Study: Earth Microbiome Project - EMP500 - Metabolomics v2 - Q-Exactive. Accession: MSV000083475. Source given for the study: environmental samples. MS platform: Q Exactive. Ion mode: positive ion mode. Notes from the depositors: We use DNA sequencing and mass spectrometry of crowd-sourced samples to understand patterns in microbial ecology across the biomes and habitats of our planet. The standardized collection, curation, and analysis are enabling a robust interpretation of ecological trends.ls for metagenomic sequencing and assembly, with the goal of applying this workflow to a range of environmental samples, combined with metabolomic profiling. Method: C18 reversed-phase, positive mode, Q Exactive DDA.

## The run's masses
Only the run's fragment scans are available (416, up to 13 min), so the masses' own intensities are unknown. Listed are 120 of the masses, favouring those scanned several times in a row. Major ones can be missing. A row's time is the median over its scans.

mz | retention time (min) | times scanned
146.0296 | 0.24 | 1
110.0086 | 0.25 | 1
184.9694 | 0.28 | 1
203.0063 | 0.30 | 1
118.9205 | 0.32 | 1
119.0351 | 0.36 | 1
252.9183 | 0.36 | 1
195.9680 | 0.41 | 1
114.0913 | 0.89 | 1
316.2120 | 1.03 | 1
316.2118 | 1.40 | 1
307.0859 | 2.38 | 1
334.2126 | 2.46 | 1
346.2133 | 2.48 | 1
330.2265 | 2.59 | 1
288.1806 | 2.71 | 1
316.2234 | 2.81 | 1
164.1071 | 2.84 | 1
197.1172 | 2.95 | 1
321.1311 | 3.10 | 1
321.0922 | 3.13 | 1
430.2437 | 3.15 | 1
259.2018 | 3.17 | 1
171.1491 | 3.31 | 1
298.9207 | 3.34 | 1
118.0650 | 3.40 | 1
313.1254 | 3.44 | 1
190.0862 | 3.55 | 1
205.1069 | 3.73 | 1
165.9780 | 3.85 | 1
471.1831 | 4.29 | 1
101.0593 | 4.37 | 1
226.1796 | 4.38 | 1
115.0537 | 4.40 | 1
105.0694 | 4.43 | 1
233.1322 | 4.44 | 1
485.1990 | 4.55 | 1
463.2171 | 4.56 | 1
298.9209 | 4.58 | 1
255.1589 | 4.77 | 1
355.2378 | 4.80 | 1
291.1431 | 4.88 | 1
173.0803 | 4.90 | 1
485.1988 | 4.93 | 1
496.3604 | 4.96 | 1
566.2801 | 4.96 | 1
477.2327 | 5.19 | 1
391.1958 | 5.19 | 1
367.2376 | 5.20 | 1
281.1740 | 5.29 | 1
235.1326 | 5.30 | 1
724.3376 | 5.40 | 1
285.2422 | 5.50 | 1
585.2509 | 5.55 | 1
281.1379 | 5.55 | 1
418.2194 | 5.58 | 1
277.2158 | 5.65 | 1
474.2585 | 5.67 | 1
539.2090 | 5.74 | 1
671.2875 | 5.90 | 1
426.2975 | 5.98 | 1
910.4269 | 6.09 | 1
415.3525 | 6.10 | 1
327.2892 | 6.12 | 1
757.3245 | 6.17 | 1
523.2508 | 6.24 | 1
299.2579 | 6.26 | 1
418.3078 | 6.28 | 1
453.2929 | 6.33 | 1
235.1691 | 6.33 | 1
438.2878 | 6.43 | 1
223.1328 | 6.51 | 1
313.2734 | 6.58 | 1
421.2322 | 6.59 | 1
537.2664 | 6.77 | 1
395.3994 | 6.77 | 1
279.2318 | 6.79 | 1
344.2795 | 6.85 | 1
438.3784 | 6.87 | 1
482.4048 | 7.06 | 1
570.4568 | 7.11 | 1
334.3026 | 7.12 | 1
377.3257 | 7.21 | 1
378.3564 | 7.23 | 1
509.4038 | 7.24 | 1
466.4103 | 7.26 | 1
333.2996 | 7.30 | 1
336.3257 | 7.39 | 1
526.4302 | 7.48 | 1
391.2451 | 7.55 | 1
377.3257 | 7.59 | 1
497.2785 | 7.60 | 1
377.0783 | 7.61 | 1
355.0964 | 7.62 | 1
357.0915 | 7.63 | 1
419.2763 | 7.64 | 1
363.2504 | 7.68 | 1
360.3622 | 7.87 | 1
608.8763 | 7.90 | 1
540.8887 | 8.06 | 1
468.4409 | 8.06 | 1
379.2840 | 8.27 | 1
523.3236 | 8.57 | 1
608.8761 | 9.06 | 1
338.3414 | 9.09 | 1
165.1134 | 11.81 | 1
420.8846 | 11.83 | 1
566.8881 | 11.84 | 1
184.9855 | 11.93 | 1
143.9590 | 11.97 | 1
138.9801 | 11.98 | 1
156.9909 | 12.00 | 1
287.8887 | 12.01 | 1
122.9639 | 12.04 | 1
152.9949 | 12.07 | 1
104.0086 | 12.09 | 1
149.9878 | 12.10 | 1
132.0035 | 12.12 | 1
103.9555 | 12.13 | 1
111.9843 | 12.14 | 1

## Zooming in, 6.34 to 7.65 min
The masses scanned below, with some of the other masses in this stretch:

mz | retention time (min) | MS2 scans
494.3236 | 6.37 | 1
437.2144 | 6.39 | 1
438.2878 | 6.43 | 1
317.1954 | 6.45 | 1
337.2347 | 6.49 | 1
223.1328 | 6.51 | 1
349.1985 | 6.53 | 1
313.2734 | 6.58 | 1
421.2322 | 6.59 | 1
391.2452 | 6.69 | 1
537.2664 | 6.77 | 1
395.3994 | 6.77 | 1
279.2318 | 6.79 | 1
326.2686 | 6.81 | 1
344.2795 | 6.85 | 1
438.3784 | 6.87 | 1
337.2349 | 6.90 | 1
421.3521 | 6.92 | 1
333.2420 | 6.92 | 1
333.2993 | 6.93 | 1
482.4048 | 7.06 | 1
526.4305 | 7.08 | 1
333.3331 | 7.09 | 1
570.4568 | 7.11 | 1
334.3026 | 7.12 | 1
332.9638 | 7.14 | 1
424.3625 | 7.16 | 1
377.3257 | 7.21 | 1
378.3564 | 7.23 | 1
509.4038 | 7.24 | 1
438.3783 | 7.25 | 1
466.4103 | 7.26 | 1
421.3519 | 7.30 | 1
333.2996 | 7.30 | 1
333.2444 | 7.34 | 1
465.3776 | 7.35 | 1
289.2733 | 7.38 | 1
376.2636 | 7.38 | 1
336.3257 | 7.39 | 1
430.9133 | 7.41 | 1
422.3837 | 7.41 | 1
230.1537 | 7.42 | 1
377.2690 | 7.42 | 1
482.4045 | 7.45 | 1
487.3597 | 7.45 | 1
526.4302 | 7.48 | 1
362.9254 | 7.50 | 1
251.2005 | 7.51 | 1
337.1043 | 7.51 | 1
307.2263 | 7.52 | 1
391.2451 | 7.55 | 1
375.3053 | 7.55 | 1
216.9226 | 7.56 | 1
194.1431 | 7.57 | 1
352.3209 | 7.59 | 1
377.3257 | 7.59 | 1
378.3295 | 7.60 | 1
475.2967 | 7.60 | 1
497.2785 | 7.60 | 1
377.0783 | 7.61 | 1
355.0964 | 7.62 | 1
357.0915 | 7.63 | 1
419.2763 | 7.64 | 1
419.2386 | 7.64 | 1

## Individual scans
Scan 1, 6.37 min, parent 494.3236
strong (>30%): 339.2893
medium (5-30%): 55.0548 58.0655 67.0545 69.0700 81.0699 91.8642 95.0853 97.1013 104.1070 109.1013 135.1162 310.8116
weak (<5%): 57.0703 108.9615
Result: C24H49NO7P+; most likely C24H48NO7P as [M+H]+. No structure assigned. Estimated probability 0.92. Likely class: Glycerophospholipids.
Peak assignments: 339.2893 C21H39O3+ | 135.1162 C10H15+ | 109.1013 C8H13+ | 104.1070 C5H14NO+ | 97.1013 C7H13+ | 95.0853 C7H11+ | 81.0699 C6H9+ | 69.0700 C5H9+ | 67.0545 C5H7+ | 58.0655 C3H8N+ | 57.0703 C4H9+ | 55.0548 C4H7+
Ranked candidates for C24H48NO7P [M+H]+: CCCCCCCCC=CCCCCCCCC(=O)OCC(O)COP(=O)(O)OCCNC (in silico) 12% | other 88%

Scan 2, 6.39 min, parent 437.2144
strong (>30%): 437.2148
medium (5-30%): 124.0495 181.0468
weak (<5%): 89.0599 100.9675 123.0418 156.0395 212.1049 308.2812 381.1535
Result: Ion formula probably C21H34NaO8+. Estimated probability 0.67.
Peak assignments: 437.2148 C21H34NaO8+ precursor | 181.0468 C7H10NaO4+ | 123.0418 C5H8NaO2+ | 89.0599 C4H9O2+

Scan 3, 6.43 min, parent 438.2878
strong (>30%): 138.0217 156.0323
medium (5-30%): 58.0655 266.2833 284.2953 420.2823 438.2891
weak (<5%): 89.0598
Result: Ranked ion formulas (unconfirmed): C21H44NO6S+ 0.62; C23H41N3O3P+ 0.11. If C21H44NO6S+: fragment formulas: 284.2953 C18H38NO+, 266.2833 C18H36N+, 156.0323 C3H10NO4S+, 138.0217 C3H8NO3S+, 58.0655 C3H8N+.

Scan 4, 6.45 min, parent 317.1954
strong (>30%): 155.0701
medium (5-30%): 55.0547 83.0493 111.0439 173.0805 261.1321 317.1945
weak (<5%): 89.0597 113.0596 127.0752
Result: Ion formula probably C16H29O6+. Estimated probability 0.81.
Peak assignments: 317.1945 C16H29O6+ precursor | 261.1321 C12H21O6+ | 173.0805 C8H13O4+ | 155.0701 C8H11O3+ | 127.0752 C7H11O2+ | 113.0596 C6H9O2+ | 111.0439 C6H7O2+ | 89.0597 C4H9O2+ | 83.0493 C5H7O+ | 55.0547 C4H7+

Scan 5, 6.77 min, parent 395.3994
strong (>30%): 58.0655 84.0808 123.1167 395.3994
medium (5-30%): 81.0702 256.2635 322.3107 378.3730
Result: Likely N-(2,2,6,6-tetramethylpiperidin-4-yl)hexadecanamide, CCCCCCCCCCCCCCCC(=O)NC1CC(C)(C)NC(C)(C)C1 or a close isomer (C25H50N2O, [M+H]+). Estimated probability 0.71. Likely class: Fatty Acyls.
Peak assignments: 395.3994 C25H51N2O+ precursor | 378.3730 C25H48NO+ | 322.3107 C21H40NO+ | 256.2635 C16H34NO+ | 123.1167 C9H15+ | 84.0808 C5H10N+ | 81.0702 C6H9+ | 58.0655 C3H8N+

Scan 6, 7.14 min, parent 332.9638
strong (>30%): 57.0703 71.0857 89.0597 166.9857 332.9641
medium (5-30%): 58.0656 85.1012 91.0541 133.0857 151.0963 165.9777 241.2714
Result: The ion at 166.9857 would be the monomer if this is a proton-bound dimer. Fragments with one fitting formula: 91.0541 C7H7+, 89.0597 C4H9O2+, 85.1012 C6H13+, 71.0857 C5H11+, 58.0656 C3H8N+, 57.0703 C4H9+. Often a marker: 91.0541 (benzyl or tropylium), 89.0597 (polyethylene glycol unit); isomers are possible.

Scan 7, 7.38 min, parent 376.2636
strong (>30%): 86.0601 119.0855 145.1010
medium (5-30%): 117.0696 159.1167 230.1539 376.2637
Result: Ion formula probably C26H34NO+. Estimated probability 0.58.
Peak assignments: 376.2637 C26H34NO+ precursor | 230.1539 C15H20NO+ | 159.1167 C12H15+ | 145.1010 C11H13+ | 119.0855 C9H11+ | 117.0696 C9H9+ | 86.0601 C4H8NO+

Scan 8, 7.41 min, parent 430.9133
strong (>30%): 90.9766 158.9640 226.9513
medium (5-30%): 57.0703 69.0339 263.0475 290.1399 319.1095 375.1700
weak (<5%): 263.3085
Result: Likely salt cluster ion. Estimated probability 0.84.

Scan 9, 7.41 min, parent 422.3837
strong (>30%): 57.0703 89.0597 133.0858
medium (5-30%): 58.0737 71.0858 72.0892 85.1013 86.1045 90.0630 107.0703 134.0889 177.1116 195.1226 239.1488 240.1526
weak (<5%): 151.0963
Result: Tentatively 2-[2-[2-(2-pentadecoxyethoxy)ethoxy]ethoxy]ethanol, CCCCCCCCCCCCCCCOCCOCCOCCOCCO or a related isomer (C23H48O5, [M+NH4]+). Estimated probability 0.60. Likely class: Organooxygen compounds.
Peak assignments: 195.1226 C8H19O5+ | 151.0963 C6H15O4+ | 107.0703 C4H11O3+ | 85.1013 C6H13+ | 71.0858 C5H11+ | 57.0703 C4H9+

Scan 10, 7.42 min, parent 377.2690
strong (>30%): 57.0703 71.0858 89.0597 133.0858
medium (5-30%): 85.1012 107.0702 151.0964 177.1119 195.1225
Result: Fragments with one fitting formula: 151.0964 C6H15O4+, 133.0858 C6H13O3+, 107.0702 C4H11O3+, 89.0597 C4H9O2+, 85.1012 C6H13+, 71.0858 C5H11+, 57.0703 C4H9+. Often a marker: 133.0858 (polyethylene glycol unit), 89.0597 (polyethylene glycol unit); isomers are possible.

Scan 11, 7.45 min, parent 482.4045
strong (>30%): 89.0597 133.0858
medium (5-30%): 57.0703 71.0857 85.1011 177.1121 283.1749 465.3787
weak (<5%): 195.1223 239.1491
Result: C25H56NO7+; most likely C25H52O7 as [M+NH4]+. No structure assigned. Estimated probability 0.89.
Peak assignments: 465.3787 C25H53O7+ | 283.1749 C12H27O7+ | 239.1491 C10H23O6+ | 195.1223 C8H19O5+ | 85.1011 C6H13+ | 71.0857 C5H11+ | 57.0703 C4H9+
Ranked candidates for C25H52O7 [M+NH4]+: CCCCCCCCCCCCCOCCOCCOCCOCCOCCOCCO 28% | CCCCCCCCCCCC(C)OCCOCCOCCOCCOCCOCCO (in silico) 6% | other 66%

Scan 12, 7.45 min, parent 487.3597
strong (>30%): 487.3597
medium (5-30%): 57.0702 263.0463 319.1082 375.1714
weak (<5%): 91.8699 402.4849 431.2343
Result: Appears at about the same time as scan 11, and the two masses fit one molecule, C25H52O7, as [M+NH4]+ there and [M+Na]+ here. So this ion is probably C25H52NaO7+.

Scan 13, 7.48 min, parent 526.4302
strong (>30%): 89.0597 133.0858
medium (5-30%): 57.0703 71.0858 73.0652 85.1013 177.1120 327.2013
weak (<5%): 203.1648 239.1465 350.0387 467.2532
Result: Tentatively CCCCCCCCCCCCCOCCOCCOCCOCCOCCOCCOCCO or a related isomer (C27H56O8, [M+NH4]+). Estimated probability 0.70. Likely class: Organooxygen compounds.
Peak assignments: 327.2013 C14H31O8+ | 203.1648 C11H23O3+ | 85.1013 C6H13+ | 73.0652 C4H9O+ | 71.0858 C5H11+ | 57.0703 C4H9+

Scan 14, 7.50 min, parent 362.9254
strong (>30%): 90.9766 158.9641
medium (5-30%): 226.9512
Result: Likely salt cluster ion. Estimated probability 0.94.

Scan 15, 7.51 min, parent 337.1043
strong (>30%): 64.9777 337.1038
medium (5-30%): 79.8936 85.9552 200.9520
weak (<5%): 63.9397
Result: Ion formula probably C18H18NaO5+. A better scan would help confirm this. Some main peaks are unassigned, so the spectrum may be mixed.

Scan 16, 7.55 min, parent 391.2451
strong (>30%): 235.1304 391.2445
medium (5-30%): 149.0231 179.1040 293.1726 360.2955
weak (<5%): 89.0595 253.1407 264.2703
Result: Ion formula probably C21H36NaO5+. Estimated probability 0.76.
Peak assignments: 391.2445 C21H36NaO5+ precursor | 293.1726 C15H26NaO4+ | 253.1407 C12H22NaO4+ | 235.1304 C12H20NaO3+ | 179.1040 C9H16NaO2+ | 149.0231 C8H5O3+

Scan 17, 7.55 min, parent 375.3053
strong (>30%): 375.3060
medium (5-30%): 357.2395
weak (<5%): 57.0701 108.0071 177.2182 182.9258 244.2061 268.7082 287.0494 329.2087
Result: Ion formula probably C28H39+. A better scan would help confirm this.

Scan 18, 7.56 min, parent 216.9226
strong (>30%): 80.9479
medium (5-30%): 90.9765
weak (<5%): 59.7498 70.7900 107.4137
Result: Probably not a sample metabolite as such: salt cluster ion, C2O2ClF3Na3+. Estimated probability 0.97.

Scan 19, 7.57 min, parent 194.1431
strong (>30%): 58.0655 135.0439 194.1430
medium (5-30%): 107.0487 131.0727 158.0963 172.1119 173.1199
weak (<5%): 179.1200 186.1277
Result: Fragments with one fitting formula: 58.0655 C3H8N+.

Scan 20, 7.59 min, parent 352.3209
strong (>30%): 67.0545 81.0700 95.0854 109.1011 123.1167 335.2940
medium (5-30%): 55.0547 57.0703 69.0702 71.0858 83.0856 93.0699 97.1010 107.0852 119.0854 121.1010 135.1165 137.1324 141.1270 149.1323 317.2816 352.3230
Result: A weak lead: FA 22:3, C22H38O2, [M+NH4]+. Estimated probability 0.51.
Peak assignments: 352.3230 C22H42NO2+ precursor | 335.2940 C22H39O2+ | 149.1323 C11H17+ | 141.1270 C9H17O+ | 137.1324 C10H17+ | 135.1165 C10H15+ | 123.1167 C9H15+ | 121.1010 C9H13+ | 119.0854 C9H11+ | 109.1011 C8H13+ | 107.0852 C8H11+ | 97.1010 C7H13+ | 95.0854 C7H11+ | 93.0699 C7H9+ | 83.0856 C6H11+ | 81.0700 C6H9+ | 71.0858 C5H11+ | 69.0702 C5H9+ | 67.0545 C5H7+ | 57.0703 C4H9+ | 55.0547 C4H7+

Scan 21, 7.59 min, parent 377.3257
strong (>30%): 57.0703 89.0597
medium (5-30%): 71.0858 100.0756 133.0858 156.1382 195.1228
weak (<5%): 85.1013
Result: Tentatively 2-[2-[2-(2-tridecoxyethoxy)ethoxy]ethoxy]ethanol, CCCCCCCCCCCCCOCCOCCOCCOCCO or a related isomer (C21H44O5, [M+H]+). Estimated probability 0.55. Likely class: Organooxygen compounds.
Peak assignments: 195.1228 C8H19O5+ | 85.1013 C6H13+ | 71.0858 C5H11+ | 57.0703 C4H9+

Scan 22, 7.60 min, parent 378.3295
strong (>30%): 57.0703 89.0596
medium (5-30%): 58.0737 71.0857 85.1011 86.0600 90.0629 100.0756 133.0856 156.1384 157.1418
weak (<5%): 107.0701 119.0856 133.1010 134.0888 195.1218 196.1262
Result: Tentatively 2-[2-[2-(2-tridecoxyethoxy)ethoxy]ethoxy]ethanol, CCCCCCCCCCCCCOCCOCCOCCOCCO or a related isomer (C21H44O5, [M+H]+). Estimated probability 0.53. Likely class: Organooxygen compounds. The selected precursor is its M+1 isotope peak.

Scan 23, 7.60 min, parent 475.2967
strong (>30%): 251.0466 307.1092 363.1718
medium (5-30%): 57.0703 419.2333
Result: Tentatively bis(2,4-ditert-butylphenyl) hydrogen phosphate, CC(C)(C)c1ccc(OP(=O)(O)Oc2ccc(C(C)(C)C)cc2C(C)(C)C)c(C(C)(C)C)c1 (C28H43O4P, [M+H]+). Estimated probability 0.59. Likely class: Organic phosphoric acids and derivatives.
Peak assignments: 419.2333 C24H36O4P+ | 363.1718 C20H28O4P+ | 307.1092 C16H20O4P+ | 251.0466 C12H12O4P+ | 57.0703 C4H9+
Ranked candidates for C28H43O4P [M+H]+: bis(2,4-ditert-butylphenyl) hydrogen phosphate, CC(C)(C)c1ccc(OP(=O)(O)Oc2ccc(C(C)(C)C)cc2C(C)(C)C)c(C(C)(C)C)c1 59% | other 41%

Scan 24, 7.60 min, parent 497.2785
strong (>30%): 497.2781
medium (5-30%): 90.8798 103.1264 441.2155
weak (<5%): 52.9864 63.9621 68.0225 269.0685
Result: Comes out with scan 23, and together they fit one molecule, C28H43O4P, as [M+H]+ there and [M+Na]+ here. Tentatively bis(2,4-ditert-butylphenyl) hydrogen phosphate, CC(C)(C)c1ccc(OP(=O)(O)Oc2ccc(C(C)(C)C)cc2C(C)(C)C)c(C(C)(C)C)c1 (C28H43O4P, [M+Na]+). Another ion of the same compound would help confirm this. Estimated probability 0.54.
Peak assignments: 497.2781 C28H43NaO4P+ precursor | 441.2155 C24H35NaO4P+

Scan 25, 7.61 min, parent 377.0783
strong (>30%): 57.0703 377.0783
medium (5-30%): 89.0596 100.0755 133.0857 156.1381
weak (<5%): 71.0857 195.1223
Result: Fragments with one fitting formula: 156.1381 C9H18NO+, 133.0857 C6H13O3+, 100.0755 C5H10NO+, 89.0596 C4H9O2+, 57.0703 C4H9+. Often a marker: 89.0596 (polyethylene glycol unit); isomers are possible.

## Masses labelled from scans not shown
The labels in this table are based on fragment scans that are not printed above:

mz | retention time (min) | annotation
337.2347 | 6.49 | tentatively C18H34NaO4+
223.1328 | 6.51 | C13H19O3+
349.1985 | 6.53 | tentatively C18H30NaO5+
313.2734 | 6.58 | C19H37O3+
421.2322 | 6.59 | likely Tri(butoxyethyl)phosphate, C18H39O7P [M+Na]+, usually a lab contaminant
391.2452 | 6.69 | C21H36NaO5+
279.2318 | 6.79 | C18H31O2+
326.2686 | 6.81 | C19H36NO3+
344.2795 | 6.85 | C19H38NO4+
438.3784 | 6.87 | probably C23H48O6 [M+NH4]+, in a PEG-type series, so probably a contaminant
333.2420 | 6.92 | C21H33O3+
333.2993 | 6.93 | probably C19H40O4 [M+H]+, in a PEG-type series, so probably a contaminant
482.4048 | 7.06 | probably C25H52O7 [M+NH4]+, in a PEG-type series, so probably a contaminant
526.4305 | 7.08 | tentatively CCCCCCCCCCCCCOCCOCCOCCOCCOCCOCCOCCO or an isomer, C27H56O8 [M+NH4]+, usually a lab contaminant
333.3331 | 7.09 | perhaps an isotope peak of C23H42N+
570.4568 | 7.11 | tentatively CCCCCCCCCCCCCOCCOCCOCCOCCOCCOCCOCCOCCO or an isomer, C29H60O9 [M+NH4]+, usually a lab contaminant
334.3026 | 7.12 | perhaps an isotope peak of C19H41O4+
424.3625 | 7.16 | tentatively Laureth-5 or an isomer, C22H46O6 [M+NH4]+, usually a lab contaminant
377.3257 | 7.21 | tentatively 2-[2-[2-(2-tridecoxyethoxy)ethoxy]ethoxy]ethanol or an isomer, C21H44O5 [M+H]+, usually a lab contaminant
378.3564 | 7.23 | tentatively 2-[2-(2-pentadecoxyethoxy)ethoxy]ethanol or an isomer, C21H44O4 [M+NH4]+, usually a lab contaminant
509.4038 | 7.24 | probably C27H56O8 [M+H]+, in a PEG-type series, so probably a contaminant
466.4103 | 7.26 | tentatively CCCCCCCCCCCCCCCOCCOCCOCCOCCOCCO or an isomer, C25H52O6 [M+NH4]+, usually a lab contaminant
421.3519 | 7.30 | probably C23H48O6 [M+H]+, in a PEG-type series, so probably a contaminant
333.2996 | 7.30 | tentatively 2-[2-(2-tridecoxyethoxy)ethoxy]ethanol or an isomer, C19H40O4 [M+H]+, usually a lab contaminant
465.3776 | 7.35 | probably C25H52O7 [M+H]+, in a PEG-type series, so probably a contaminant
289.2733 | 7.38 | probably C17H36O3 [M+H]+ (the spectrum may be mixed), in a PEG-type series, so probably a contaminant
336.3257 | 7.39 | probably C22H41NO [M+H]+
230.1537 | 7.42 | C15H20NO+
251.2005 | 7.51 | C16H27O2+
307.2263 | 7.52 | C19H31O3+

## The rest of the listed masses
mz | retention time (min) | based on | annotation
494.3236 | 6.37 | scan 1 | probably C24H48NO7P [M+H]+
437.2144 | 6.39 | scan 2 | tentatively C21H34NaO8+
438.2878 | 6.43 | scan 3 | unknown
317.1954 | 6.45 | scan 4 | tentatively C16H29O6+
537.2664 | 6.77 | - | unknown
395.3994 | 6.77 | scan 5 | likely N-(2,2,6,6-tetramethylpiperidin-4-yl)hexadecanamide or an isomer, C25H50N2O [M+H]+, usually a lab contaminant
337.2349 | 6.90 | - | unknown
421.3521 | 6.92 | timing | probably [M+H]+ of the molecule that gives 438.3784 (C23H48O6), in a PEG-type series, so probably a contaminant
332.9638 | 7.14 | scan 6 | unknown
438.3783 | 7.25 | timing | probably [M+NH4]+ of the molecule that gives 421.3519 (C23H48O6), in a PEG-type series, so probably a contaminant
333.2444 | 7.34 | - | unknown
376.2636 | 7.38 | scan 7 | tentatively C26H34NO+
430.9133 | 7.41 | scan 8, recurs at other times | probably a salt cluster ion (perhaps background, or a peak's tail)
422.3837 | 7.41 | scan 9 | tentatively 2-[2-[2-(2-pentadecoxyethoxy)ethoxy]ethoxy]ethanol or an isomer, C23H48O5 [M+NH4]+, usually a lab contaminant
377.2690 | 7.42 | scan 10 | unknown
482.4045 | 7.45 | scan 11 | probably C25H52O7 [M+NH4]+, in a PEG-type series, so probably a contaminant
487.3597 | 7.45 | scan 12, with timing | probably [M+Na]+ of the molecule that gives 482.4045 (C25H52O7), in a PEG-type series, so probably a contaminant
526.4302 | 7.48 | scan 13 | tentatively CCCCCCCCCCCCCOCCOCCOCCOCCOCCOCCOCCO or an isomer, C27H56O8 [M+NH4]+, usually a lab contaminant
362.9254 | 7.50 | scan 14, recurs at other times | probably a salt cluster ion (perhaps background, or a peak's tail)
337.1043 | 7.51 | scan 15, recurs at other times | tentatively C18H18NaO5+ (the spectrum may be mixed) (perhaps background, or a peak's tail)
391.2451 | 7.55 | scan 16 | tentatively C21H36NaO5+
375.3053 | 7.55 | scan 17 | tentatively C28H39+
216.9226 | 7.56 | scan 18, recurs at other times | probably a salt cluster ion (perhaps background, or a peak's tail)
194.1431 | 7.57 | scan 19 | unknown
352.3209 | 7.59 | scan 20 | tentatively FA 22:3, C22H38O2 [M+NH4]+
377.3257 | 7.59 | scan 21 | tentatively 2-[2-[2-(2-tridecoxyethoxy)ethoxy]ethoxy]ethanol or an isomer, C21H44O5 [M+H]+, usually a lab contaminant
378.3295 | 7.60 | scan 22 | perhaps an isotope peak of C21H45O5+
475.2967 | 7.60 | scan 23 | tentatively bis(2,4-ditert-butylphenyl) hydrogen phosphate, C28H43O4P [M+H]+, usually a lab contaminant
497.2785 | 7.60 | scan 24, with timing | probably [M+Na]+ of the molecule that gives 475.2967 (C28H43O4P), usually a lab contaminant
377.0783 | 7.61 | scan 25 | unknown
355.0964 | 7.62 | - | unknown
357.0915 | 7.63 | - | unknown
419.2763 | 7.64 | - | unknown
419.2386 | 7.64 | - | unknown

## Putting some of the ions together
- At 6.87 min, 2 masses probably come from one molecule, C23H48O6, in a PEG-type series, so probably a contaminant: 438.3784 [M+NH4]+ and 421.3521 [M+H]+.
- At 7.30 min, 2 masses probably come from one molecule, C23H48O6, in a PEG-type series, so probably a contaminant: 421.3519 [M+H]+ and 438.3783 [M+NH4]+.
- At 7.45 min, 2 masses probably come from one molecule, C25H52O7, in a PEG-type series, so probably a contaminant: 482.4045 [M+NH4]+ and 487.3597 [M+Na]+.
- At 7.60 min, 2 masses probably come from one molecule, tentatively bis(2,4-ditert-butylphenyl) hydrogen phosphate (C28H43O4P), usually a lab contaminant: 475.2967 [M+H]+ and 497.2785 [M+Na]+.